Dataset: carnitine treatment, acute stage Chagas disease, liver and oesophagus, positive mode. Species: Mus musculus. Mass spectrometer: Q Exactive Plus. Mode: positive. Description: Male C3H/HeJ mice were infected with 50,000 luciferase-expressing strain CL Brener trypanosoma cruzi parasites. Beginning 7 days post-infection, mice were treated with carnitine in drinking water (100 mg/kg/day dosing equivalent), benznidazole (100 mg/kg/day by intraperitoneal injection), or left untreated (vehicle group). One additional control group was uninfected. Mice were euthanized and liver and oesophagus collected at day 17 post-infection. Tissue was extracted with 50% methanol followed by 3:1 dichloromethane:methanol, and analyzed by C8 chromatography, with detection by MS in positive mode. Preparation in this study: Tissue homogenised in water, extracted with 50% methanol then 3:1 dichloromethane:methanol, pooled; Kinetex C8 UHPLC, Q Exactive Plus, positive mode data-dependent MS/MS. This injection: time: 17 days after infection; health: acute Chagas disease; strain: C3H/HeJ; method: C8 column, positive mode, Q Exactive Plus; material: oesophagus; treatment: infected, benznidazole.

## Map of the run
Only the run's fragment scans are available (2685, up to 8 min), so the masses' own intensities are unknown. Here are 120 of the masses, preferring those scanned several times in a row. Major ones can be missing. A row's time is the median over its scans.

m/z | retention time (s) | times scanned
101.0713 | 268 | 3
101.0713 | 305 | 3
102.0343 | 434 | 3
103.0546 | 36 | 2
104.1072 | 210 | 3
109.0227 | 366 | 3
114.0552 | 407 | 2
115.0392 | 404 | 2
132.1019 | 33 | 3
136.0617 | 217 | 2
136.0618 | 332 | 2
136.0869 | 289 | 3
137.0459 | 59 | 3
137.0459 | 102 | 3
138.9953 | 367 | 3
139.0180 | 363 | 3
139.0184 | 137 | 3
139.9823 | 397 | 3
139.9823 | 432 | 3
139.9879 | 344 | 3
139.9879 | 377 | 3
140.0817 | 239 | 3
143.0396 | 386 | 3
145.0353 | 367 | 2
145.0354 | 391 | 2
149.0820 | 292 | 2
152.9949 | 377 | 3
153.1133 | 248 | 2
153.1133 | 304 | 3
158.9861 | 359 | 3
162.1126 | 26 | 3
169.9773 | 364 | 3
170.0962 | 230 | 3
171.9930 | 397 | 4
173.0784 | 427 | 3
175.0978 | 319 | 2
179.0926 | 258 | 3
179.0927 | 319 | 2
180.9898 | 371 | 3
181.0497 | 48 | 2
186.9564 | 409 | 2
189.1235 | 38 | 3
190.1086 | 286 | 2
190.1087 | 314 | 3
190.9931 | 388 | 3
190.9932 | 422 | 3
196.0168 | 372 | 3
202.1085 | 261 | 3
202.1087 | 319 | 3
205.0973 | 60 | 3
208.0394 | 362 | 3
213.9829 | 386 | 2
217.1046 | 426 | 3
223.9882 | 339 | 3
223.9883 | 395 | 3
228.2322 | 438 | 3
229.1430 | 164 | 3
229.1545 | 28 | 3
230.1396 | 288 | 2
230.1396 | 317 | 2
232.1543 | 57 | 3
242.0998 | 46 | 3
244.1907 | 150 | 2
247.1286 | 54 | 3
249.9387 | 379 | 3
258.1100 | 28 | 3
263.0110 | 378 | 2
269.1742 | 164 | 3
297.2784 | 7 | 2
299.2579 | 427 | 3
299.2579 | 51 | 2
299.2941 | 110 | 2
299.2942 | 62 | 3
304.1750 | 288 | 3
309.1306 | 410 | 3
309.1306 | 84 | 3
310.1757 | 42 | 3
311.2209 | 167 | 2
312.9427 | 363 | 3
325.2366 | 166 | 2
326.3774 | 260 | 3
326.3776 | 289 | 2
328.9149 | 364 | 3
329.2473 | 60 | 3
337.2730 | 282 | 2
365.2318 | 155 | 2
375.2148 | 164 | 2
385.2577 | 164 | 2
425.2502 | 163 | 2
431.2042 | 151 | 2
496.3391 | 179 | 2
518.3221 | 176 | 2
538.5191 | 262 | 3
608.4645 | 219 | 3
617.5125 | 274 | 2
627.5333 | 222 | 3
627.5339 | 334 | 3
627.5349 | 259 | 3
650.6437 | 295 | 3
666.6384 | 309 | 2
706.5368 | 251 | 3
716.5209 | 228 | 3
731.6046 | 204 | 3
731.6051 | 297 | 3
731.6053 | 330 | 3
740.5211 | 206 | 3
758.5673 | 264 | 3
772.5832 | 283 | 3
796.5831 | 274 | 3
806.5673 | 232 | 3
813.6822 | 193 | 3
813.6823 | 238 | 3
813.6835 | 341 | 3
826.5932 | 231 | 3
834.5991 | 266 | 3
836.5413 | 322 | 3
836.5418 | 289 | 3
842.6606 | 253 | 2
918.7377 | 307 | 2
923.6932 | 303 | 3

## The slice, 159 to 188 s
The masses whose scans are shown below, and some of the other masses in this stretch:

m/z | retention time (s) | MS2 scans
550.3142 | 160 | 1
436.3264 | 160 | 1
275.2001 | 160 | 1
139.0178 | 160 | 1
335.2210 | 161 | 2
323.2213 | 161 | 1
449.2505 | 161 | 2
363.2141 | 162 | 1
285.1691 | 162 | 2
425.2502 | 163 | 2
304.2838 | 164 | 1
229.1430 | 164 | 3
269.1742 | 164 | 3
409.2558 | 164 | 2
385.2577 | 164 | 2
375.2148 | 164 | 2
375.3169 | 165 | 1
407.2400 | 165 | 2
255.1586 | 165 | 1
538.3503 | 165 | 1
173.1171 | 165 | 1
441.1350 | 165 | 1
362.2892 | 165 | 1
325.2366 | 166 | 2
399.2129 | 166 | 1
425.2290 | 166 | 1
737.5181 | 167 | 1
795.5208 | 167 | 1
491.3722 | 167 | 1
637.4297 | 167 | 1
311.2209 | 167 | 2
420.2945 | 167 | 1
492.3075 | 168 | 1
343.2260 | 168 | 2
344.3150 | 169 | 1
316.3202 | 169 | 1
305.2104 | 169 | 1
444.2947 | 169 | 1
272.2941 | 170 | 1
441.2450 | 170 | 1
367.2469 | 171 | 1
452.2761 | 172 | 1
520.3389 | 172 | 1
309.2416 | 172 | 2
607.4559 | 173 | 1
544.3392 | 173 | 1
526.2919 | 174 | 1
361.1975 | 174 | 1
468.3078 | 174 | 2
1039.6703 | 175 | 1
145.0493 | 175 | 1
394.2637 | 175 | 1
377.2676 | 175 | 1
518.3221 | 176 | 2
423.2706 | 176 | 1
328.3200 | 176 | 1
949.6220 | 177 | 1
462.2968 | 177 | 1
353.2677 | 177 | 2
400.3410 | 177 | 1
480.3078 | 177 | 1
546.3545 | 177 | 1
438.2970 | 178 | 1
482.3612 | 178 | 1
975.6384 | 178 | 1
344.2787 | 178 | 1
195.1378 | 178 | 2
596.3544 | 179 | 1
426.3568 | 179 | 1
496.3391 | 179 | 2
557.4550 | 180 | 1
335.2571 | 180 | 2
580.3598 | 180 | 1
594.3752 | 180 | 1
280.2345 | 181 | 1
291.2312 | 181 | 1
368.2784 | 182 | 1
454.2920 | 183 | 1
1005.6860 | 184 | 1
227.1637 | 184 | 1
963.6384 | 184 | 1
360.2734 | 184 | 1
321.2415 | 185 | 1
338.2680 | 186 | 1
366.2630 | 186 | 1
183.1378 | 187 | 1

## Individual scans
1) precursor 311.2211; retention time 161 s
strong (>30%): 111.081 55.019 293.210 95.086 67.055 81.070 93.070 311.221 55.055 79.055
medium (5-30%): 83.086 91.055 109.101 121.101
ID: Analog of FA 18:2;O; mass difference +13.9793, +O -H2. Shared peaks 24, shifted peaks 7. That gives C18H30O4 ([M+H]+). Treat the relationship as a lead only.
Peak assignments: 311.221 = C18H31O4+ precursor; 293.210 = C18H29O3+ (loss of H2O); 121.101 = C9H13+; 111.081 = C7H11O+; 109.101 = C8H13+; 95.086 = C7H11+; 93.070 = C7H9+; 91.055 = C7H7+; 83.086 = C6H11+; 81.070 = C6H9+; 79.055 = C6H7+; 67.055 = C5H7+; 55.055 = C4H7+; 55.019 = C3H3O+

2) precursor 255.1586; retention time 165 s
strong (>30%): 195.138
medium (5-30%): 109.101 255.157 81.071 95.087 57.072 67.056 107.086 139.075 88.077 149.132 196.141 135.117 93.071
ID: Ion C14H23O4+, likely [M+H]+ of C14H22O4; structure open. Estimated probability 0.85.
Peak assignments: 255.157 = C14H23O4+ precursor; 195.138 = C12H19O2+ (loss of C2H4O2); 149.132 = C11H17+; 139.075 = C8H11O2+; 135.117 = C10H15+; 109.101 = C8H13+; 107.086 = C8H11+

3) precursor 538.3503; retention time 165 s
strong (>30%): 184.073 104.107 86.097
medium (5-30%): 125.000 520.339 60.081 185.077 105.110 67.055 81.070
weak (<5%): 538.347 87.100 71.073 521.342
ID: Likely the lipid LPC 18:1;O (C26H52NO8P, [M+H]+). Estimated probability 0.88.
Peak assignments: 538.347 = C26H53NO8P+ precursor; 520.339 = C26H51NO7P+ (loss of H2O); 184.073 = C5H15NO4P+; 125.000 = C2H6O4P+; 104.107 = C5H14NO+; 86.097 = C5H12N+; 81.070 = C6H9+; 67.055 = C5H7+; 60.081 = C3H10N+

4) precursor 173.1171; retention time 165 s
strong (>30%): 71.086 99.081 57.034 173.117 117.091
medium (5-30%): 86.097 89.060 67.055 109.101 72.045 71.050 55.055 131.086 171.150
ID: By mass alone: 109.101 C8H13+, 99.081 C6H11O+, 89.060 C4H9O2+, 71.086 C5H11+, 71.050 C4H7O+, 67.055 C5H7+, 57.034 C3H5O+, 55.055 C4H7+. No formula scored well. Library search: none.

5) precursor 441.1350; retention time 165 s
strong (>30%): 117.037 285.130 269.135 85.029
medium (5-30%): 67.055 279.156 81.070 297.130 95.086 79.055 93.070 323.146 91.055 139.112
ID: By mass alone: 95.086 C7H11+, 93.070 C7H9+, 91.055 C7H7+, 85.029 C4H5O2+, 81.070 C6H9+, 79.055 C6H7+, 67.055 C5H7+. Ranked ion formulas (unconfirmed): C16H29N2O8S2+ 0.09. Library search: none.

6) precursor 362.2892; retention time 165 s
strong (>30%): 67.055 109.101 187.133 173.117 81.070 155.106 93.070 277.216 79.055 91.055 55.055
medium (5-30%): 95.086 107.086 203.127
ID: Ion C19H40NO5+, likely [M+NH4]+ of C19H36O5; structure open. Estimated probability 0.98. Likely class: Fatty Acyls.
Peak assignments: 277.216 = C18H29O2+; 203.127 = C10H19O4+; 187.133 = C10H19O3+; 173.117 = C9H17O3+; 155.106 = C9H15O2+; 109.101 = C8H13+; 107.086 = C8H11+; 95.086 = C7H11+; 93.070 = C7H9+; 91.055 = C7H7+; 81.070 = C6H9+; 79.055 = C6H7+; 67.055 = C5H7+; 55.055 = C4H7+

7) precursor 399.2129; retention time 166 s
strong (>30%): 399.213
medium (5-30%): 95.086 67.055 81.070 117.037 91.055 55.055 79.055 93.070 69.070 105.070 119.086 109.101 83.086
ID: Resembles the [M+Na]+ spectrum of 5-(4-acetyloxy-3-hydroxy-2,5,5,8a-tetramethyl-3,4,4a,6,7,8-hexahydronaphthalen-1-yl)-3-methylpentanoic acid (CC(=O)OC1C(O)C(C)=C(CCC(C)CC(=O)O)C2(C)CCCC(C)(C)C12, m/z 403.2455); the precursor differs by -H4. (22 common, 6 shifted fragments) Likely C22H32O5, observed as [M+Na]+. The scaffold is a hypothesis.
Peak assignments: 399.213 = C22H32NaO5+ precursor; 119.086 = C9H11+; 109.101 = C8H13+; 105.070 = C8H9+; 95.086 = C7H11+; 93.070 = C7H9+; 91.055 = C7H7+; 83.086 = C6H11+; 81.070 = C6H9+; 79.055 = C6H7+; 69.070 = C5H9+; 67.055 = C5H7+; 55.055 = C4H7+

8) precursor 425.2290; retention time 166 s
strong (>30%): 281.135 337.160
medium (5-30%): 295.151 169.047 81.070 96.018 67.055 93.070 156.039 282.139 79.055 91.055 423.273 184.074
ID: By mass alone: 93.070 C7H9+, 91.055 C7H7+, 81.070 C6H9+, 79.055 C6H7+, 67.055 C5H7+. No formula scored well. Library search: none.

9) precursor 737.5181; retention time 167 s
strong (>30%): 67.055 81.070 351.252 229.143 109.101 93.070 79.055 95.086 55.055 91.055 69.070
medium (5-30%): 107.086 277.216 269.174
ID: By mass alone: 109.101 C8H13+, 107.086 C8H11+, 95.086 C7H11+, 93.070 C7H9+, 91.055 C7H7+, 81.070 C6H9+, 79.055 C6H7+, 69.070 C5H9+, 67.055 C5H7+, 55.055 C4H7+. No formula scored well. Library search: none.

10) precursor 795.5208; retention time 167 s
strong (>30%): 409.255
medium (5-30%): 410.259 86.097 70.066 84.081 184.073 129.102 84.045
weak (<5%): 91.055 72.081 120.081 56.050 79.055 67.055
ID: By mass alone: 86.097 C5H12N+, 84.081 C5H10N+, 84.045 C4H6NO+, 70.066 C4H8N+. No formula scored well. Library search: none.

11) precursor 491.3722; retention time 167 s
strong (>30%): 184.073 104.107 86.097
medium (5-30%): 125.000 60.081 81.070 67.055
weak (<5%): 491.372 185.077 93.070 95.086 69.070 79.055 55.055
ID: By mass alone: 104.107 C5H14NO+, 86.097 C5H12N+, 81.070 C6H9+, 67.055 C5H7+, 60.081 C3H10N+. No formula scored well. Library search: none.

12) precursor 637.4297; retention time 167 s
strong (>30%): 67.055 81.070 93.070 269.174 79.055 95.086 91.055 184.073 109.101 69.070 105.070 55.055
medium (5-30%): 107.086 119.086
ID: By mass alone: 119.086 C9H11+, 109.101 C8H13+, 107.086 C8H11+, 105.070 C8H9+, 95.086 C7H11+, 93.070 C7H9+, 91.055 C7H7+, 81.070 C6H9+, 79.055 C6H7+, 69.070 C5H9+, 67.055 C5H7+, 55.055 C4H7+. No formula scored well. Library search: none.

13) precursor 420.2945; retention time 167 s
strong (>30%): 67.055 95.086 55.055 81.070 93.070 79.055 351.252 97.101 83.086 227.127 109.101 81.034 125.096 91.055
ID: Best ion formula, uncertain: C21H42NO7+. Estimated probability 0.68.
Peak assignments: 227.127 = C12H19O4+; 125.096 = C8H13O+; 109.101 = C8H13+; 97.101 = C7H13+; 95.086 = C7H11+; 93.070 = C7H9+; 91.055 = C7H7+; 83.086 = C6H11+; 81.070 = C6H9+; 81.034 = C5H5O+; 79.055 = C6H7+; 67.055 = C5H7+; 55.055 = C4H7+

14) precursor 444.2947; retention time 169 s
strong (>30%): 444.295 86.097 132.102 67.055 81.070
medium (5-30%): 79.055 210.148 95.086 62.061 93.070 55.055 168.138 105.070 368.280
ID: Ranked ion formulas (unconfirmed): C23H42NO7+ 0.80. Assuming C23H42NO7+: fragment formulas: 368.280 C21H38NO4+, 210.148 C12H20NO2+, 168.138 C10H18NO+, 105.070 C8H9+, 95.086 C7H11+, 93.070 C7H9+, 81.070 C6H9+, 79.055 C6H7+, 67.055 C5H7+, 55.055 C4H7+. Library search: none.

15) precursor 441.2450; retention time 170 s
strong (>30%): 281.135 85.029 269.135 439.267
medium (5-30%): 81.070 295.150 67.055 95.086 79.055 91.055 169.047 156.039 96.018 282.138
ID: Ion C21H38NaO8+, likely [M+Na]+ of C21H38O8; structure open. This scan alone may not settle the call. Estimated probability 0.88.
Peak assignments: 281.135 = C13H22NaO5+; 269.135 = C12H22NaO5+; 169.047 = C6H10NaO4+; 95.086 = C7H11+; 91.055 = C7H7+; 85.029 = C4H5O2+; 81.070 = C6H9+; 79.055 = C6H7+; 67.055 = C5H7+

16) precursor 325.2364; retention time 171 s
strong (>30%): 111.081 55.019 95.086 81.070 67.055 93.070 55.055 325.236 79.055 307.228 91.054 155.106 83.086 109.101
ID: Tentatively the lipid FA 18:3;O2 methyl ester (C19H32O4, [M+H]+). Estimated probability 0.51.
Peak assignments: 325.236 = C19H33O4+ precursor; 307.228 = C19H31O3+ (loss of H2O); 155.106 = C9H15O2+; 111.081 = C7H11O+; 109.101 = C8H13+; 95.086 = C7H11+; 93.070 = C7H9+; 91.054 = C7H7+; 83.086 = C6H11+; 81.070 = C6H9+; 79.055 = C6H7+; 67.055 = C5H7+; 55.055 = C4H7+; 55.019 = C3H3O+

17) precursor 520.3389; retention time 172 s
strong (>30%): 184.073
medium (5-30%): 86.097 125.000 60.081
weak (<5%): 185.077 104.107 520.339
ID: Level 3: LPC 18:2 | C26H50NO7P | [M+H]+. The chain is known only by its carbons and double bonds.
Peak assignments: 520.339 = C26H51NO7P+ precursor; 184.073 = C5H15NO4P+; 125.000 = C2H6O4P+; 86.097 = C5H12N+; 60.081 = C3H10N+

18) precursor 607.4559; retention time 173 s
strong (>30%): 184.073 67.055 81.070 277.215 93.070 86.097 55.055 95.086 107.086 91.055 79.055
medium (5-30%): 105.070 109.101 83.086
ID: By mass alone: 109.101 C8H13+, 107.086 C8H11+, 105.070 C8H9+, 95.086 C7H11+, 93.070 C7H9+, 91.055 C7H7+, 86.097 C5H12N+, 83.086 C6H11+, 81.070 C6H9+, 79.055 C6H7+, 67.055 C5H7+, 55.055 C4H7+. No formula scored well. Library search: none.

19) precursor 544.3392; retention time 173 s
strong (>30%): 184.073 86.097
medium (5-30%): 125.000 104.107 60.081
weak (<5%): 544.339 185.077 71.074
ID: Best ion formula, uncertain: C26H52NNaO7P+. This ion alone may not settle the call. Estimated probability 0.83.
Peak assignments: 544.339 = C26H52NNaO7P+ precursor; 104.107 = C5H14NO+; 86.097 = C5H12N+; 60.081 = C3H10N+

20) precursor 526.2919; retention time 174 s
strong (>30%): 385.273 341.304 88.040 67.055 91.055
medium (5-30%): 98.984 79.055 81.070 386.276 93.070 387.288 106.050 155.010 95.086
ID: Best ion formula, uncertain: C27H45NO7P+. Estimated probability 0.76.
Peak assignments: 341.304 = C21H41O3+; 155.010 = C3H8O5P+; 106.050 = C3H8NO3+; 98.984 = H4O4P+; 95.086 = C7H11+; 93.070 = C7H9+; 91.055 = C7H7+; 88.040 = C3H6NO2+; 81.070 = C6H9+; 79.055 = C6H7+; 67.055 = C5H7+

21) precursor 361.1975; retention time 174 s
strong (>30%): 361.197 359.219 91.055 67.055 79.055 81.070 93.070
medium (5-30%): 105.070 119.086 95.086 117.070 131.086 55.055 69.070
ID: Best ion formula, uncertain: C19H30NaO5+. Estimated probability 0.69.
Peak assignments: 361.197 = C19H30NaO5+ precursor; 131.086 = C10H11+; 119.086 = C9H11+; 117.070 = C9H9+; 105.070 = C8H9+; 95.086 = C7H11+; 93.070 = C7H9+; 91.055 = C7H7+; 81.070 = C6H9+; 79.055 = C6H7+; 69.070 = C5H9+; 67.055 = C5H7+; 55.055 = C4H7+

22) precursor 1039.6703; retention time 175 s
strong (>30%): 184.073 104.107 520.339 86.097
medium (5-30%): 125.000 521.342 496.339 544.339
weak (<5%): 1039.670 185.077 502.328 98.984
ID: Comes out with scan 17, and together they fit one molecule, C26H50NO7P, as [M+H]+ there and [2M+H]+ here. That would make the ion C52H101N2O14P2+.
Peak assignments: 1039.670 = C52H101N2O14P2+ precursor; 184.073 = C5H15NO4P+; 125.000 = C2H6O4P+; 104.107 = C5H14NO+; 86.097 = C5H12N+

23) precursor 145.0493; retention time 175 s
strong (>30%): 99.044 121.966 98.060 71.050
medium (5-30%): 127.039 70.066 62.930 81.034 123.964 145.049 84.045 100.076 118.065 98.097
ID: Precursor loses H2O to 127.039, CH2O2 to 99.044, CH2O2 + H2O to 81.034, C2H2O3 to 71.050. By mass alone: 99.044 C5H7O2+, 84.045 C4H6NO+, 81.034 C5H5O+, 71.050 C4H7O+. No formula scored well. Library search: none.

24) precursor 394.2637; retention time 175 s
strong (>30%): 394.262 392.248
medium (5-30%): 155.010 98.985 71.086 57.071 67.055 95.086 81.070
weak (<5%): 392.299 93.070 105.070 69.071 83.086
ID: By mass alone: 95.086 C7H11+, 81.070 C6H9+, 71.086 C5H11+, 67.055 C5H7+, 57.071 C4H9+. No formula scored well. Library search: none.

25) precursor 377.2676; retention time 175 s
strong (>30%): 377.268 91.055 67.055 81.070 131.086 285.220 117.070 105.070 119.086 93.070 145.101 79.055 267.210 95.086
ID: Likely the lipid MG 20:5 (C23H36O4, [M+H]+). Estimated probability 0.75.
Peak assignments: 377.268 = C23H37O4+ precursor; 285.220 = C20H29O+ (loss of C3H8O3); 145.101 = C11H13+; 131.086 = C10H11+; 119.086 = C9H11+; 117.070 = C9H9+; 105.070 = C8H9+; 95.086 = C7H11+; 93.070 = C7H9+; 91.055 = C7H7+; 81.070 = C6H9+; 79.055 = C6H7+; 67.055 = C5H7+

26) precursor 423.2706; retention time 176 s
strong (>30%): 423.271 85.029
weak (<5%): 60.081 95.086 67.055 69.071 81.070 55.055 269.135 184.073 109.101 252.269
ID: Best ion formula, uncertain: C22H40NaO6+. This ion alone may not settle the call. Estimated probability 0.64.
Peak assignments: 423.271 = C22H40NaO6+ precursor; 269.135 = C12H22NaO5+; 109.101 = C8H13+; 95.086 = C7H11+; 85.029 = C4H5O2+; 81.070 = C6H9+; 69.071 = C5H9+; 67.055 = C5H7+; 55.055 = C4H7+

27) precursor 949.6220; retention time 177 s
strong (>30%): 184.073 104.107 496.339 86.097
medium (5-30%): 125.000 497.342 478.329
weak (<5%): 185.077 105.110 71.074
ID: By mass alone: 104.107 C5H14NO+, 86.097 C5H12N+. No formula scored well. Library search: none.

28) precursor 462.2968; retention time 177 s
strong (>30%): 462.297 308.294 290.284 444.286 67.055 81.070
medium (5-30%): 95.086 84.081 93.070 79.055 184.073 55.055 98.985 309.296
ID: Likely the lipid LPE O-18:3 (C23H44NO6P, [M+H]+). Estimated probability 0.83.
Peak assignments: 462.297 = C23H45NO6P+ precursor; 444.286 = C23H43NO5P+ (loss of H2O); 308.294 = C20H38NO+; 290.284 = C20H36N+; 184.073 = C5H15NO4P+; 98.985 = H4O4P+; 95.086 = C7H11+; 93.070 = C7H9+; 84.081 = C5H10N+; 81.070 = C6H9+; 79.055 = C6H7+; 67.055 = C5H7+; 55.055 = C4H7+

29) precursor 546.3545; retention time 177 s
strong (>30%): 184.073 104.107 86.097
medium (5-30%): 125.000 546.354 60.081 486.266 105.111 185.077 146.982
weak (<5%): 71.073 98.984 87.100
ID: Tentatively the lipid LPC 20:3 (C28H52NO7P, [M+H]+). Estimated probability 0.62.
Peak assignments: 546.354 = C28H53NO7P+ precursor; 184.073 = C5H15NO4P+; 125.000 = C2H6O4P+; 104.107 = C5H14NO+; 86.097 = C5H12N+; 60.081 = C3H10N+

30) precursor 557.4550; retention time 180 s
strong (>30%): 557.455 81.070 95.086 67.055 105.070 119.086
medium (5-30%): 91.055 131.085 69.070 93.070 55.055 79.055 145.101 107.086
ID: By mass alone: 145.101 C11H13+, 131.085 C10H11+, 119.086 C9H11+, 107.086 C8H11+, 105.070 C8H9+, 95.086 C7H11+, 93.070 C7H9+, 91.055 C7H7+, 81.070 C6H9+, 79.055 C6H7+, 69.070 C5H9+, 67.055 C5H7+, 55.055 C4H7+. No formula scored well. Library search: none.

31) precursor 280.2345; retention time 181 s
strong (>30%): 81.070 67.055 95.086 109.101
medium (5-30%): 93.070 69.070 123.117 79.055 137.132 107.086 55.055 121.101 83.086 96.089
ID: Composition C18H31O2+; not identified further. Estimated probability 0.96. Likely class: Fatty Acyls. The selected precursor is its M+1 isotope peak.

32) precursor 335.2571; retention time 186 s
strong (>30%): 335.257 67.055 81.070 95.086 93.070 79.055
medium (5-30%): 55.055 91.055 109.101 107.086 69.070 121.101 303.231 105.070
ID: Composition C21H35O3+; not identified further. Estimated probability 1.00.
Peak assignments: 335.257 = C21H35O3+ precursor; 303.231 = C20H31O2+ (loss of CH4O); 121.101 = C9H13+; 109.101 = C8H13+; 107.086 = C8H11+; 105.070 = C8H9+; 95.086 = C7H11+; 93.070 = C7H9+; 91.055 = C7H7+; 81.070 = C6H9+; 79.055 = C6H7+; 69.070 = C5H9+; 67.055 = C5H7+; 55.055 = C4H7+

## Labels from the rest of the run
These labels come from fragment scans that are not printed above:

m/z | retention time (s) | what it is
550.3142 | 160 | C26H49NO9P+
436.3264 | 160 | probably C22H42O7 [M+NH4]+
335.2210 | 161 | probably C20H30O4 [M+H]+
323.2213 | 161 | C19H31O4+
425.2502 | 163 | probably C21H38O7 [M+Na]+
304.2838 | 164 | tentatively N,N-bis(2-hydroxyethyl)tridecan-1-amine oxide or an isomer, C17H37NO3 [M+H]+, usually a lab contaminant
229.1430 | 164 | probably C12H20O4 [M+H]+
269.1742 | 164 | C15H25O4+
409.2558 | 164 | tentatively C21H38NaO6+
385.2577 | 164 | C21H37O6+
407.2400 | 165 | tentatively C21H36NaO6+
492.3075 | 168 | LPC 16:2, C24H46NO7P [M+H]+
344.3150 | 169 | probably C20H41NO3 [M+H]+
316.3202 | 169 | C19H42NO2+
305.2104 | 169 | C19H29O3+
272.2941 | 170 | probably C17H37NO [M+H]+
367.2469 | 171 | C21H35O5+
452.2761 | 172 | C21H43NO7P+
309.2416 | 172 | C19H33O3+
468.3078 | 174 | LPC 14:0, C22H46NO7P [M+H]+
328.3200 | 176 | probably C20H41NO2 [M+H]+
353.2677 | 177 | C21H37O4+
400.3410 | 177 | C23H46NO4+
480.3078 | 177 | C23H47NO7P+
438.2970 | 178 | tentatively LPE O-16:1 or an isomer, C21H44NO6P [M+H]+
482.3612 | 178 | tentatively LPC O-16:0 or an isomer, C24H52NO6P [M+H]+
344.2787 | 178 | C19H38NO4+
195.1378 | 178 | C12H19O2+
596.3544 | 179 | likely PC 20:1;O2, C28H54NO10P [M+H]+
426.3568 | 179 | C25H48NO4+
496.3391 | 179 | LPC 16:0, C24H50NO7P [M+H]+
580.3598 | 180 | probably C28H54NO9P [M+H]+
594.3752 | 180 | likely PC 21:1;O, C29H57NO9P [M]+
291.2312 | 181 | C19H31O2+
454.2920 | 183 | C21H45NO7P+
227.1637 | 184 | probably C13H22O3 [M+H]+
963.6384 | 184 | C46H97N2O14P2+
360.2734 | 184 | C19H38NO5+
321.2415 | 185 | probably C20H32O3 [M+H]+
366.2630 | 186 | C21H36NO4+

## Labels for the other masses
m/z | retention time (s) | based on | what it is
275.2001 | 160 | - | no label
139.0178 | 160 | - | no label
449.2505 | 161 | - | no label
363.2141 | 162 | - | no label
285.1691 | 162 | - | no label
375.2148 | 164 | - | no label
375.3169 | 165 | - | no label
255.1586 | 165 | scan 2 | probably C14H22O4 [M+H]+
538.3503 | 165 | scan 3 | likely LPC 18:1;O, C26H52NO8P [M+H]+
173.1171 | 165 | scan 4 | no label
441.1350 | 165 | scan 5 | no label
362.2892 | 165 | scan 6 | probably C19H36O5 [M+NH4]+
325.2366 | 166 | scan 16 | tentatively FA 18:3;O2 methyl ester, C19H32O4 [M+H]+
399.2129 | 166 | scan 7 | probably C22H32O5 [M+Na]+
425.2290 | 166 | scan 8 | no label
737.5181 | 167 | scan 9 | no label
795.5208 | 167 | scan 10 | no label
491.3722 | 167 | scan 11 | no label
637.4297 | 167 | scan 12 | no label
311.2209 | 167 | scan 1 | probably C18H30O4 [M+H]+
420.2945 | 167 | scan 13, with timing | probably [M+NH4]+ of the molecule that gives 425.2502 (C21H38O7)
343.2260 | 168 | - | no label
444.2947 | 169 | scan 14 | no label
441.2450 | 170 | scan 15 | probably C21H38O8 [M+Na]+
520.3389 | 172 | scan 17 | LPC 18:2, C26H50NO7P [M+H]+
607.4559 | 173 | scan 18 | no label
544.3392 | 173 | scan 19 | tentatively C26H52NNaO7P+
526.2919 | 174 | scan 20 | tentatively C27H45NO7P+
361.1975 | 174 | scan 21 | tentatively C19H30NaO5+
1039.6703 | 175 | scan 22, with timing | probably [2M+H]+ of the molecule that gives 520.3389 (LPC 18:2)
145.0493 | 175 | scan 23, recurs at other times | no label (perhaps background, or a peak's tail)
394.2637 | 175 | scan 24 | no label
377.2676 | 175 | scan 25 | likely MG 20:5, C23H36O4 [M+H]+
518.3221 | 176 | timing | probably [M+Na]+ of the molecule that gives 496.3391 (LPC 16:0)
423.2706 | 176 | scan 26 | tentatively C22H40NaO6+
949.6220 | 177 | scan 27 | no label
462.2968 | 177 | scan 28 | likely LPE O-18:3, C23H44NO6P [M+H]+
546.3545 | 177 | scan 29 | tentatively LPC 20:3, C28H52NO7P [M+H]+
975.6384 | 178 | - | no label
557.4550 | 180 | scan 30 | no label
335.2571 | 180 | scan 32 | C21H35O3+
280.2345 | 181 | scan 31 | perhaps an isotope peak of C18H31O2+
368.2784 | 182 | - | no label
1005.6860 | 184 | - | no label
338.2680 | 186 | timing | probably [M+NH4]+ of the molecule that gives 321.2415 (C20H32O3)
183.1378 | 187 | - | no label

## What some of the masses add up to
- At 163 s, 2 masses probably come from one molecule, C21H38O7: 425.2502 [M+Na]+ and 420.2945 [M+NH4]+.
- At 172 s, 2 masses probably come from one molecule, LPC 18:2 (C26H50NO7P): 520.3389 [M+H]+ and 1039.6703 [2M+H]+.
- At 179 s, 2 masses probably come from one molecule, LPC 16:0 (C24H50NO7P): 496.3391 [M+H]+ and 518.3221 [M+Na]+.
- At 185 s, 2 masses probably come from one molecule, C20H32O3: 321.2415 [M+H]+ and 338.2680 [M+NH4]+.